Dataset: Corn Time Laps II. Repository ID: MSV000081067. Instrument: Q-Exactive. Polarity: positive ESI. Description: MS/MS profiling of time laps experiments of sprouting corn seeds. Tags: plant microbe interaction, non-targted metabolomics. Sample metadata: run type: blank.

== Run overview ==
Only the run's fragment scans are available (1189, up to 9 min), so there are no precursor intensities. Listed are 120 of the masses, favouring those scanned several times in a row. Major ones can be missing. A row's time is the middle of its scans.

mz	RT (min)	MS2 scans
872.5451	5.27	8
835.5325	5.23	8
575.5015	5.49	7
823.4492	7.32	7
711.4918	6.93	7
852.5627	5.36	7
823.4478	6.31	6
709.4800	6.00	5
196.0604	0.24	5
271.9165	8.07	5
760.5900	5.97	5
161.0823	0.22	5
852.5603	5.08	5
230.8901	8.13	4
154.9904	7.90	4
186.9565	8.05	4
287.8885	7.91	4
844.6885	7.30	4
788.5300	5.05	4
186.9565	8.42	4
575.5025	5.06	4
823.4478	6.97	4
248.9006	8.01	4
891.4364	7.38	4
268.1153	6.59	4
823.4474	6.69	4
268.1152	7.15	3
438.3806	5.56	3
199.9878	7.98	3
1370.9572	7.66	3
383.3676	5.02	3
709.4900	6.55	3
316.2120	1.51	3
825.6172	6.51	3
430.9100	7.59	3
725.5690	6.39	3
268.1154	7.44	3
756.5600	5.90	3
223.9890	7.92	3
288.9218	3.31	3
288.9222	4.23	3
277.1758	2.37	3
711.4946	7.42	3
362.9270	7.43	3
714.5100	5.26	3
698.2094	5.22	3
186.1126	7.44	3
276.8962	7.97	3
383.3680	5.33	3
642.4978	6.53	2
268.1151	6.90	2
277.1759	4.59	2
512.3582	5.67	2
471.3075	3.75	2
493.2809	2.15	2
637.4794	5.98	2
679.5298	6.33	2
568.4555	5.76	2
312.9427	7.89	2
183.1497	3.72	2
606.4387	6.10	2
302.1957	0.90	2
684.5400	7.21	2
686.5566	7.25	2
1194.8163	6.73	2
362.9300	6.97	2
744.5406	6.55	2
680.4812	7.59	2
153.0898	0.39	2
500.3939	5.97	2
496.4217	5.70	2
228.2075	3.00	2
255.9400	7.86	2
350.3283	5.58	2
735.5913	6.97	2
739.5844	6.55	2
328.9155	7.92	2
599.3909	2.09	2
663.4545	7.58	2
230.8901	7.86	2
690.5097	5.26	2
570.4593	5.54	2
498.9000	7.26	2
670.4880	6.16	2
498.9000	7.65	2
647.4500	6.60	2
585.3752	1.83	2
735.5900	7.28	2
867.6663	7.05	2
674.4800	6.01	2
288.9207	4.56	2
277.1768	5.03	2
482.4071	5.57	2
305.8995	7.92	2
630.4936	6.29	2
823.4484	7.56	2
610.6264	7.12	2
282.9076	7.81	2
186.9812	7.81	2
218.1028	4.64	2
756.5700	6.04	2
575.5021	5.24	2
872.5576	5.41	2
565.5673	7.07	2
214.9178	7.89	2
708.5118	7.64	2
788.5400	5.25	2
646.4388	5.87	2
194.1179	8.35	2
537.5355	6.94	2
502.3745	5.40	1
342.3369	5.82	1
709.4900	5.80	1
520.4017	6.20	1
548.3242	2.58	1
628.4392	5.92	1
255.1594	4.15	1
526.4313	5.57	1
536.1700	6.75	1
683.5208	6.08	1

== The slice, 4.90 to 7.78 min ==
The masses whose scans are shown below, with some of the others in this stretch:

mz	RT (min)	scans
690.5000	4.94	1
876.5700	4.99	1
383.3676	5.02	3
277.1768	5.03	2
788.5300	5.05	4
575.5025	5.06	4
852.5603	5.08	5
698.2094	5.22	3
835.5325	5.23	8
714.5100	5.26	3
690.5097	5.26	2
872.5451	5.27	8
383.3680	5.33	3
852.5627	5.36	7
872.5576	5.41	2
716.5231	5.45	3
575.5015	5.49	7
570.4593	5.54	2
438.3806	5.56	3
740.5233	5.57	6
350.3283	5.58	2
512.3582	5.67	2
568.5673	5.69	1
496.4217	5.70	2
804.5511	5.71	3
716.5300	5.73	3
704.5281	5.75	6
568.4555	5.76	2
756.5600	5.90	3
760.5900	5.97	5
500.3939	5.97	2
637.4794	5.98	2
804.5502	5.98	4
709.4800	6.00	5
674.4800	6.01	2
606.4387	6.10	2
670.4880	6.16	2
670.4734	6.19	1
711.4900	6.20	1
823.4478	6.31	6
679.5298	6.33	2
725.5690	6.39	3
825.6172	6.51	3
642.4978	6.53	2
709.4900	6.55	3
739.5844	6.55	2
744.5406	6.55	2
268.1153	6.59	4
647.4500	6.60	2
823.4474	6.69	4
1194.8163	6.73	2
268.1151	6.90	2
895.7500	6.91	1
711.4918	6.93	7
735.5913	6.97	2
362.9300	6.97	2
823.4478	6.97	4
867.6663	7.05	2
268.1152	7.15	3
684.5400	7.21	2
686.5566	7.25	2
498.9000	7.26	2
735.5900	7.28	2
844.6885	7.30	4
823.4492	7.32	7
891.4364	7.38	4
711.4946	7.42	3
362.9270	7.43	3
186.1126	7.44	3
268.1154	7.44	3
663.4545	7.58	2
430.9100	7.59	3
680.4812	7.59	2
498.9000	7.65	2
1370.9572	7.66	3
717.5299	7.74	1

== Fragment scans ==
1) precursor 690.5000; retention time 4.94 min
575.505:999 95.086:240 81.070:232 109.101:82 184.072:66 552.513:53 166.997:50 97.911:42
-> Small ions: 109.101 C8H13+, 95.086 C7H11+, 81.070 C6H9+.

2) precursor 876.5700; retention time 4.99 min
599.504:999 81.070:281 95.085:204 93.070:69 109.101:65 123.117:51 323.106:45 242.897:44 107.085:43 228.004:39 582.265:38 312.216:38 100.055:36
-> Small ions: 123.117 C9H15+, 109.101 C8H13+, 95.085 C7H11+, 93.070 C7H9+, 81.070 C6H9+.

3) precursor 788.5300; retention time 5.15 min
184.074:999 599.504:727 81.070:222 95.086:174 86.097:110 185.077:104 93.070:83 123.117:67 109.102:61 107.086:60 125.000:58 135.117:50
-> Small ions: 135.117 C10H15+, 123.117 C9H15+, 109.102 C8H13+, 107.086 C8H11+, 95.086 C7H11+, 93.070 C7H9+, 86.097 C5H12N+, 81.070 C6H9+.

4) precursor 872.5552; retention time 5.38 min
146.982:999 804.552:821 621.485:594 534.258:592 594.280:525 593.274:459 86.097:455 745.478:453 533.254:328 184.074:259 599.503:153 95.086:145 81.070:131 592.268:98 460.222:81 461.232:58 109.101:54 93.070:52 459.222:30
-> Small ions: 109.101 C8H13+, 95.086 C7H11+, 93.070 C7H9+, 86.097 C5H12N+, 81.070 C6H9+.

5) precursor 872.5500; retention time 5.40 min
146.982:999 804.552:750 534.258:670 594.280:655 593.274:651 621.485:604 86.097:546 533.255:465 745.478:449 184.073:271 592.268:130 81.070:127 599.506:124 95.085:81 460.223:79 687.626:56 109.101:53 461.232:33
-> Small ions: 109.101 C8H13+, 95.085 C7H11+, 86.097 C5H12N+, 81.070 C6H9+.

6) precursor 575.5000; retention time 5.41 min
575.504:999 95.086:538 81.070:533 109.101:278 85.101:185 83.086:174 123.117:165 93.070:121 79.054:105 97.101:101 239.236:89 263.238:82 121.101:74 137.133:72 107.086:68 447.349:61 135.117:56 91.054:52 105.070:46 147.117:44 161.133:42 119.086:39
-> Ion formula probably C37H67O4+. The call may need more than this one scan.
Annotated peaks: 575.504 = C37H67O4+ (precursor); 447.349 = C28H47O4+; 263.238 = C18H31O+; 239.236 = C16H31O+; 161.133 = C12H17+; 147.117 = C11H15+; 137.133 = C10H17+; 135.117 = C10H15+; 123.117 = C9H15+; 121.101 = C9H13+; 119.086 = C9H11+; 109.101 = C8H13+; 107.086 = C8H11+; 105.070 = C8H9+; 97.101 = C7H13+; 95.086 = C7H11+; 93.070 = C7H9+; 91.054 = C7H7+; 85.101 = C6H13+; 83.086 = C6H11+; 81.070 = C6H9+; 79.054 = C6H7+

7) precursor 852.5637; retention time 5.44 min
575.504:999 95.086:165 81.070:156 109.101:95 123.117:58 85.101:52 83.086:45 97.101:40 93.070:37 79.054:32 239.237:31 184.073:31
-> Fragments are those of a phosphatidylinositol. Mass fits PI 34:2, C43H79O13P, as [M+NH4]+.
Annotated peaks: 575.504 = C37H67O4+; 123.117 = C9H15+; 109.101 = C8H13+; 95.086 = C7H11+; 85.101 = C6H13+; 83.086 = C6H11+; 81.070 = C6H9+

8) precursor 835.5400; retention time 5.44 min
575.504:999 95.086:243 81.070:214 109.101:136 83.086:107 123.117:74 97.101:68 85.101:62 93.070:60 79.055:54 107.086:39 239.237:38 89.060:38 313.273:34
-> Likely formula C43H79O13P ([M+H]+, ion C43H80O13P+). Likely class: Glycerophospholipids.
Annotated peaks: 575.504 = C37H67O4+; 123.117 = C9H15+; 109.101 = C8H13+; 97.101 = C7H13+; 95.086 = C7H11+; 93.070 = C7H9+; 85.101 = C6H13+; 83.086 = C6H11+; 81.070 = C6H9+; 79.055 = C6H7+

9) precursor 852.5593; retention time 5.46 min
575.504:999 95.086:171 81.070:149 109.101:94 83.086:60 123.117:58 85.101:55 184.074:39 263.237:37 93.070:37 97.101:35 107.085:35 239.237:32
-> PI 34:2, C43H79O13P, [M+NH4]+; phosphatidylinositol by its class-specific fragments.
Annotated peaks: 575.504 = C37H67O4+; 123.117 = C9H15+; 109.101 = C8H13+; 95.086 = C7H11+; 85.101 = C6H13+; 83.086 = C6H11+; 81.070 = C6H9+

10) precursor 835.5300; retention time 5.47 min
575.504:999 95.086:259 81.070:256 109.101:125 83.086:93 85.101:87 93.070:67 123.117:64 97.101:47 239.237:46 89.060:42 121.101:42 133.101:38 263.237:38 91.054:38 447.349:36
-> Likely formula C43H79O13P ([M+H]+, ion C43H80O13P+). Likely class: Glycerophospholipids.
Annotated peaks: 575.504 = C37H67O4+; 239.237 = C16H31O+; 123.117 = C9H15+; 121.101 = C9H13+; 109.101 = C8H13+; 97.101 = C7H13+; 95.086 = C7H11+; 93.070 = C7H9+; 89.060 = C4H9O2+; 85.101 = C6H13+; 83.086 = C6H11+; 81.070 = C6H9+

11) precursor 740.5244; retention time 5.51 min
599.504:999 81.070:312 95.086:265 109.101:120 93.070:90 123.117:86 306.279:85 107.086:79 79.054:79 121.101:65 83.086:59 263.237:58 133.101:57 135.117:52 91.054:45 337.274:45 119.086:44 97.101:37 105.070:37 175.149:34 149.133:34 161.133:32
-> Level 3: PE 36:4 | C41H74NO8P | [M+H]+.
Annotated peaks: 599.504 = C39H67O4+; 337.274 = C21H37O3+; 306.279 = C20H36NO+; 263.237 = C18H31O+; 135.117 = C10H15+; 133.101 = C10H13+; 123.117 = C9H15+; 121.101 = C9H13+; 119.086 = C9H11+; 109.101 = C8H13+; 107.086 = C8H11+; 95.086 = C7H11+; 93.070 = C7H9+; 91.054 = C7H7+; 83.086 = C6H11+; 81.070 = C6H9+; 79.054 = C6H7+

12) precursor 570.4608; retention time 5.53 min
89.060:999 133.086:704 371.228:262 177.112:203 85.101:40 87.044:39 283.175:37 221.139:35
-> Level 3: related to the [M+NH4]+ ion of Polidocanol, CCCCCCCCCCCCOCCOCCOCCOCCOCCOCCOCCOCCOCCO, with -CH2O (-30.0106 Da). (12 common, 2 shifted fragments) So [M+NH4]+ of C29H60O9. The formula is firmer than the structure.
Annotated peaks: 371.228 = C16H35O9+; 283.175 = C12H27O7+; 221.139 = C10H21O5+; 177.112 = C8H17O4+; 133.086 = C6H13O3+; 89.060 = C4H9O2+; 87.044 = C4H7O2+; 85.101 = C6H13+

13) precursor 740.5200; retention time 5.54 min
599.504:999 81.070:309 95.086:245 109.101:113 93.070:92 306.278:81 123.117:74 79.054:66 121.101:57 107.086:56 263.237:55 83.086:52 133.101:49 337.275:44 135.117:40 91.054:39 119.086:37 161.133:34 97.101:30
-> Level 3: PE 36:4 | C41H74NO8P | [M+H]+.
Annotated peaks: 599.504 = C39H67O4+; 337.275 = C21H37O3+; 306.278 = C20H36NO+; 263.237 = C18H31O+; 135.117 = C10H15+; 133.101 = C10H13+; 123.117 = C9H15+; 121.101 = C9H13+; 109.101 = C8H13+; 107.086 = C8H11+; 95.086 = C7H11+; 93.070 = C7H9+; 83.086 = C6H11+; 81.070 = C6H9+; 79.054 = C6H7+

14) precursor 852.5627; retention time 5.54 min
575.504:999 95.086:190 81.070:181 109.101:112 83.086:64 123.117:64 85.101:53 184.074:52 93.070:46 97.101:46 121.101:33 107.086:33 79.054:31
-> phosphatidylinositol; PI 34:2; C43H79O13P; [M+NH4]+.
Annotated peaks: 575.504 = C37H67O4+; 123.117 = C9H15+; 109.101 = C8H13+; 97.101 = C7H13+; 95.086 = C7H11+; 93.070 = C7H9+; 85.101 = C6H13+; 83.086 = C6H11+; 81.070 = C6H9+

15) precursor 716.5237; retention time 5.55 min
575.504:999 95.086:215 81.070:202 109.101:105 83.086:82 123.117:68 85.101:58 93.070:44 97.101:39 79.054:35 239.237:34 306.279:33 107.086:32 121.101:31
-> Level 3: PE 34:2 | C39H74NO8P | [M+H]+.
Annotated peaks: 575.504 = C37H67O4+; 123.117 = C9H15+; 109.101 = C8H13+; 95.086 = C7H11+; 93.070 = C7H9+; 85.101 = C6H13+; 83.086 = C6H11+; 81.070 = C6H9+

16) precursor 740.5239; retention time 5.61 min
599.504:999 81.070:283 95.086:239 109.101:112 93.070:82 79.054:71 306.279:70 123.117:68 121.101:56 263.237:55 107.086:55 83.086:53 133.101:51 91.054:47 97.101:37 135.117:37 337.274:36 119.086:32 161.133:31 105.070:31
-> Level 3: PE 36:4 | C41H74NO8P | [M+H]+.
Annotated peaks: 599.504 = C39H67O4+; 306.279 = C20H36NO+; 263.237 = C18H31O+; 133.101 = C10H13+; 123.117 = C9H15+; 121.101 = C9H13+; 109.101 = C8H13+; 107.086 = C8H11+; 95.086 = C7H11+; 93.070 = C7H9+; 91.054 = C7H7+; 83.086 = C6H11+; 81.070 = C6H9+; 79.054 = C6H7+

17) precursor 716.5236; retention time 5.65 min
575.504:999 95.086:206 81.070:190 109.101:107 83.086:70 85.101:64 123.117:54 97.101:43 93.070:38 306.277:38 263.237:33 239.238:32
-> phosphatidylethanolamine; PE 34:2; C39H74NO8P; [M+H]+.
Annotated peaks: 575.504 = C37H67O4+; 123.117 = C9H15+; 109.101 = C8H13+; 97.101 = C7H13+; 95.086 = C7H11+; 85.101 = C6H13+; 83.086 = C6H11+; 81.070 = C6H9+

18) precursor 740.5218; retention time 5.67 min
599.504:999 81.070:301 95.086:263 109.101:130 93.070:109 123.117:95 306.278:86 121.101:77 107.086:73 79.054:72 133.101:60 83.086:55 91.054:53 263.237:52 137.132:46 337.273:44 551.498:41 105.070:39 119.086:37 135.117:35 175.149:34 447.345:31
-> PE 36:4, C41H74NO8P, [M+H]+; phosphatidylethanolamine by its class-specific fragments.
Annotated peaks: 599.504 = C39H67O4+; 337.273 = C21H37O3+; 306.278 = C20H36NO+; 263.237 = C18H31O+; 137.132 = C10H17+; 133.101 = C10H13+; 123.117 = C9H15+; 121.101 = C9H13+; 109.101 = C8H13+; 107.086 = C8H11+; 95.086 = C7H11+; 93.070 = C7H9+; 91.054 = C7H7+; 83.086 = C6H11+; 81.070 = C6H9+; 79.054 = C6H7+

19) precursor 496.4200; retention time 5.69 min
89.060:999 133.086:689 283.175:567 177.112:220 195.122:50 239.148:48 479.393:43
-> Likely formula C26H54O7 ([M+NH4]+, ion C26H58NO7+). Likely class: Organooxygen compounds.
Annotated peaks: 479.393 = C26H55O7+ loss of NH3; 283.175 = C12H27O7+; 239.148 = C10H23O6+; 195.122 = C8H19O5+

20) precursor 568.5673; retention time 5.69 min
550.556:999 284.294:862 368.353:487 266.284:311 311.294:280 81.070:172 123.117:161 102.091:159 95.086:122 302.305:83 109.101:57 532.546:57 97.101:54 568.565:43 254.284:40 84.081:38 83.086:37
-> Likely formula C36H73NO3 ([M+H]+, ion C36H74NO3+). Likely class: Sphingolipids.
Annotated peaks: 568.565 = C36H74NO3+ (precursor); 550.556 = C36H72NO2+ loss of H2O; 532.546 = C36H70NO+ loss of 2 H2O; 368.353 = C23H46NO2+; 311.294 = C20H39O2+; 302.305 = C18H40NO2+; 284.294 = C18H38NO+; 266.284 = C18H36N+; 254.284 = C17H36N+; 123.117 = C9H15+; 109.101 = C8H13+; 102.091 = C5H12NO+; 97.101 = C7H13+; 95.086 = C7H11+; 81.070 = C6H9+

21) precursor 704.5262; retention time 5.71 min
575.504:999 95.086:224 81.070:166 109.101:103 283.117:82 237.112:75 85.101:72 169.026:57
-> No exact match. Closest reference: PE 34:2 ([M+H]+ 716.5225), shifted by -12.0000 (-C). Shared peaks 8, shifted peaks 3. Formula C38H74NO8P, [M+H]+. The scaffold is a hypothesis.
Annotated peaks: 575.504 = C37H67O4+; 109.101 = C8H13+; 95.086 = C7H11+; 85.101 = C6H13+; 81.070 = C6H9+

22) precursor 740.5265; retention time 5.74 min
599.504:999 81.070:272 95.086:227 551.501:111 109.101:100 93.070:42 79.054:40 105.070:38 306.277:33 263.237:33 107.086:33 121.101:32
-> Lipid: PE 36:4 (C41H74NO8P, [M+H]+).
Annotated peaks: 599.504 = C39H67O4+; 551.501 = C35H67O4+; 109.101 = C8H13+; 95.086 = C7H11+; 93.070 = C7H9+; 81.070 = C6H9+; 79.054 = C6H7+

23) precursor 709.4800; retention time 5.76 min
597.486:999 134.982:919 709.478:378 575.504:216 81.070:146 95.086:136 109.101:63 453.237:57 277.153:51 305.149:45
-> Likely formula C38H71O8P ([M+Na]+, ion C38H71NaO8P+). Likely class: Glycerophospholipids.
Annotated peaks: 709.478 = C38H71NaO8P+ (precursor); 453.237 = C22H39NaO6P+; 305.149 = C12H27NaO5P+; 277.153 = C11H27NaO4P+; 134.982 = CH5NaO4P+; 109.101 = C8H13+; 95.086 = C7H11+; 81.070 = C6H9+

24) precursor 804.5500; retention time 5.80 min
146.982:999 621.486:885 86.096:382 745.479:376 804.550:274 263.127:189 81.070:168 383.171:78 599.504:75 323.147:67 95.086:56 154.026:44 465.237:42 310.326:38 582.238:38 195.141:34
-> Likely formula C44H80NO8P ([M+Na]+, ion C44H80NNaO8P+). Likely class: Glycerophospholipids.
Annotated peaks: 804.550 = C44H80NNaO8P+ (precursor); 745.479 = C41H71NaO8P+ loss of C3H9N; 465.237 = C23H39NaO6P+; 146.982 = C2H5NaO4P+; 95.086 = C7H11+; 86.096 = C5H12N+; 81.070 = C6H9+

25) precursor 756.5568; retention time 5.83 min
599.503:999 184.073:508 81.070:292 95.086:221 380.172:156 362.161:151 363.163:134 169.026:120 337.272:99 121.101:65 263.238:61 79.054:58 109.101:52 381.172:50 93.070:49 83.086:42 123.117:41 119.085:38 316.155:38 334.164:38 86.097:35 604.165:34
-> [M+H]+ of PC 34:3, C42H78NO8P (rule-based lipid annotation).
Annotated peaks: 599.503 = C39H67O4+; 337.272 = C21H37O3+; 263.238 = C18H31O+; 184.073 = C5H15NO4P+; 169.026 = C4H10O5P+; 123.117 = C9H15+; 121.101 = C9H13+; 109.101 = C8H13+; 95.086 = C7H11+; 93.070 = C7H9+; 83.086 = C6H11+; 81.070 = C6H9+; 79.054 = C6H7+

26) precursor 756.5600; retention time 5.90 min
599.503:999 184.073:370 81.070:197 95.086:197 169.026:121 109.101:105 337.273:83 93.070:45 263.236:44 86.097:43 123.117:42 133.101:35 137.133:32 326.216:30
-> The ion is C42H79NO8P+. Likely class: Glycerophospholipids.
Annotated peaks: 599.503 = C39H67O4+; 337.273 = C21H37O3+; 263.236 = C18H31O+; 184.073 = C5H15NO4P+; 169.026 = C4H10O5P+; 123.117 = C9H15+; 109.101 = C8H13+; 95.086 = C7H11+; 93.070 = C7H9+; 86.097 = C5H12N+; 81.070 = C6H9+

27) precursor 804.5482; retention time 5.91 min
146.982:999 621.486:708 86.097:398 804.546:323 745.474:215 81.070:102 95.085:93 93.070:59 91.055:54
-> Likely formula C44H80NO8P ([M+Na]+, ion C44H80NNaO8P+). Likely class: Glycerophospholipids.
Annotated peaks: 804.546 = C44H80NNaO8P+ (precursor); 146.982 = C2H5NaO4P+; 95.085 = C7H11+; 93.070 = C7H9+; 91.055 = C7H7+; 86.097 = C5H12N+; 81.070 = C6H9+

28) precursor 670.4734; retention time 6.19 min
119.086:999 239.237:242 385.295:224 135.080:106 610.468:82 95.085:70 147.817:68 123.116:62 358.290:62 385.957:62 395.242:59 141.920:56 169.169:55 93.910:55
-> Candidate ion formulas, none certain: C37H68NO7S+, score 0.12. Small ions: 123.116 C9H15+, 119.086 C9H11+, 95.085 C7H11+.

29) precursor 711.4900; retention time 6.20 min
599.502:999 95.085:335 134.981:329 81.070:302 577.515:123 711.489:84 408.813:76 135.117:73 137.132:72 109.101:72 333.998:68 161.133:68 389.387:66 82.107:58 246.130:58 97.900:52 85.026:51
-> Likely formula C38H73O8P ([M+Na]+, ion C38H73NaO8P+). Likely class: Glycerophospholipids.
Annotated peaks: 711.489 = C38H73NaO8P+ (precursor); 599.502 = C37H68NaO4+; 577.515 = C35H70NaO4+; 161.133 = C12H17+; 137.132 = C10H17+; 135.117 = C10H15+; 134.981 = CH5NaO4P+; 109.101 = C8H13+; 95.085 = C7H11+; 85.026 = C2H6NaO2+; 81.070 = C6H9+
Chance of each structure for C38H73O8P [M+Na]+: CCCCCCCCC=CCCCCCCCC(=O)OC(COC(=O)CCCCCCCCCCCCCCC)COP(=O)(O)OC 0.22; CCCCCCCCC=CCCCCCCCCCC(=O)OC(COC(=O)CCCCCCCCCCCCC)COP(=O)(O)OC 0.06; CCCCCCCCCC=CCCCCCCCC(=O)OC(COC(=O)CCCCCCCCCCCCCC)COP(=O)(O)OC 0.06; CCCCCCCCC=CCCCCCCCCCCCC(=O)OC(COC(=O)CCCCCCCCCCC)COP(=O)(O)OC 0.05; CCCCCCC=CCCCCCCCC(=O)OC(COC(=O)CCCCCCCCCCCCCCCCC)COP(=O)(O)OC 0.04; something else 0.57

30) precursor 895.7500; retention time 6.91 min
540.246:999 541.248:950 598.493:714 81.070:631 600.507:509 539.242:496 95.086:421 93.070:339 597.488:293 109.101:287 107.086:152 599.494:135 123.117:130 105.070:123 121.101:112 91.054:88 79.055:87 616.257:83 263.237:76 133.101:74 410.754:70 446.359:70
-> Small ions: 133.101 C10H13+, 123.117 C9H15+, 121.101 C9H13+, 109.101 C8H13+, 107.086 C8H11+, 105.070 C8H9+, 95.086 C7H11+, 93.070 C7H9+, 91.054 C7H7+, 81.070 C6H9+, 79.055 C6H7+.

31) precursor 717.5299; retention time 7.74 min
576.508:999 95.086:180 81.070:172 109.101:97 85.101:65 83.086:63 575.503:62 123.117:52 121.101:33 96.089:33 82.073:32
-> Ion formula probably C39H75NO8P+. What was isolated is the M+1 isotope of that ion.

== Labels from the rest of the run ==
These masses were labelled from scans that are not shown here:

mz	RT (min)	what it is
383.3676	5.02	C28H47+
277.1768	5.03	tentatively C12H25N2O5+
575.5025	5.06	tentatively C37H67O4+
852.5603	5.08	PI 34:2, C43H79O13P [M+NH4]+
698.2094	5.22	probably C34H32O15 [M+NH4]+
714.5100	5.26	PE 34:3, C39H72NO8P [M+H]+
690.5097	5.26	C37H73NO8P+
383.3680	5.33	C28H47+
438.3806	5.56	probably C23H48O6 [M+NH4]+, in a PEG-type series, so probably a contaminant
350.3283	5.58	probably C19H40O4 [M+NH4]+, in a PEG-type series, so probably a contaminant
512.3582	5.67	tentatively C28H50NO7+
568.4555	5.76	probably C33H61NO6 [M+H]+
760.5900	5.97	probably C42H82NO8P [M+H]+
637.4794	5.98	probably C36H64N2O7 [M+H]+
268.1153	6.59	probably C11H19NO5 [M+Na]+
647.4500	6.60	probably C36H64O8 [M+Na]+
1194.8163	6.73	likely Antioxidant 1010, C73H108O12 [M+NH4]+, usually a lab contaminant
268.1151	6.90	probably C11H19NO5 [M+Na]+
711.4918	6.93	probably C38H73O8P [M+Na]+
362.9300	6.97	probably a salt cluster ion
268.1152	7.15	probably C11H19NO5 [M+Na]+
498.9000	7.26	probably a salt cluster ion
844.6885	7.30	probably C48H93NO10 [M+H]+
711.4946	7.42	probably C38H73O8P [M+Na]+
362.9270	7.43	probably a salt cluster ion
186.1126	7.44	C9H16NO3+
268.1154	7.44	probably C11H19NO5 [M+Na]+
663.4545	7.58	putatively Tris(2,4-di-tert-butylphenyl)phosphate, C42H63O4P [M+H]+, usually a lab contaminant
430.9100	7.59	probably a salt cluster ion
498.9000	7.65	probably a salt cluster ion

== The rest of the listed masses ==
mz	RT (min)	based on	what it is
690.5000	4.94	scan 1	unknown
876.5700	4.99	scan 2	unknown
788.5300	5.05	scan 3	unknown
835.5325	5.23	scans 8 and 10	probably C43H79O13P [M+H]+
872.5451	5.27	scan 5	unknown
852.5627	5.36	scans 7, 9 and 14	PI 34:2, C43H79O13P [M+NH4]+
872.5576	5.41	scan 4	unknown
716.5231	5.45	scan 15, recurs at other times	PE 34:2, C39H74NO8P [M+H]+ (perhaps background, or a peak's tail)
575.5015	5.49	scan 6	tentatively C37H67O4+
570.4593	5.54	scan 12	probably C29H60O9 [M+NH4]+, in a PEG-type series, so probably a contaminant
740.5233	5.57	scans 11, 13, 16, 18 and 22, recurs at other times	PE 36:4, C41H74NO8P [M+H]+ (perhaps background, or a peak's tail)
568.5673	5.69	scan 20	probably C36H73NO3 [M+H]+
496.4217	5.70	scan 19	probably C26H54O7 [M+NH4]+
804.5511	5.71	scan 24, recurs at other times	probably C44H80NO8P [M+Na]+ (perhaps background, or a peak's tail)
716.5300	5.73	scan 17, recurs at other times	PE 34:2, C39H74NO8P [M+H]+ (perhaps background, or a peak's tail)
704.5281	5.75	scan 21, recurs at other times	probably C38H74NO8P [M+H]+ (perhaps background, or a peak's tail)
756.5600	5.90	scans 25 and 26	PC 34:3, C42H78NO8P [M+H]+
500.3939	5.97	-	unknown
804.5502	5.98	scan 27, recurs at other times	probably C44H80NO8P [M+Na]+ (perhaps background, or a peak's tail)
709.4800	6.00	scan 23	probably C38H71O8P [M+Na]+
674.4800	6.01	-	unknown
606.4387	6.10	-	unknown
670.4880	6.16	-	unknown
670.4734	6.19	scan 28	unknown
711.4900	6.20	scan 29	probably C38H73O8P [M+Na]+
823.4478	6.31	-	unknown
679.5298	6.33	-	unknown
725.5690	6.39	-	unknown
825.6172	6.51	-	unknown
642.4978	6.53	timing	probably [M+NH4]+ of the molecule that gives 647.4500 (C36H64O8)
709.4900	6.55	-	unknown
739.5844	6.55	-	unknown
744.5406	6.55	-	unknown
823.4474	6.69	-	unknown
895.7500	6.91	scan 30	unknown
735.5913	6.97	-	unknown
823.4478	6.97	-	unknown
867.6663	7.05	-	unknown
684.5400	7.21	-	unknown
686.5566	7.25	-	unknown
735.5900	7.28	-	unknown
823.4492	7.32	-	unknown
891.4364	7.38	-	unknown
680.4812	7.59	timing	probably [M+NH4]+ of the molecule that gives 663.4545 (putatively Tris(2,4-di-tert-butylphenyl)phosphate), usually a lab contaminant
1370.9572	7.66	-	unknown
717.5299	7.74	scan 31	perhaps an isotope peak of C39H75NO8P+

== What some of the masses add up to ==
- At 6.60 min, 2 masses probably come from one molecule, C36H64O8: 647.4500 [M+Na]+ and 642.4978 [M+NH4]+.
- At 7.58 min, 2 masses probably come from one molecule, putatively Tris(2,4-di-tert-butylphenyl)phosphate (C42H63O4P), usually a lab contaminant: 663.4545 [M+H]+ and 680.4812 [M+NH4]+.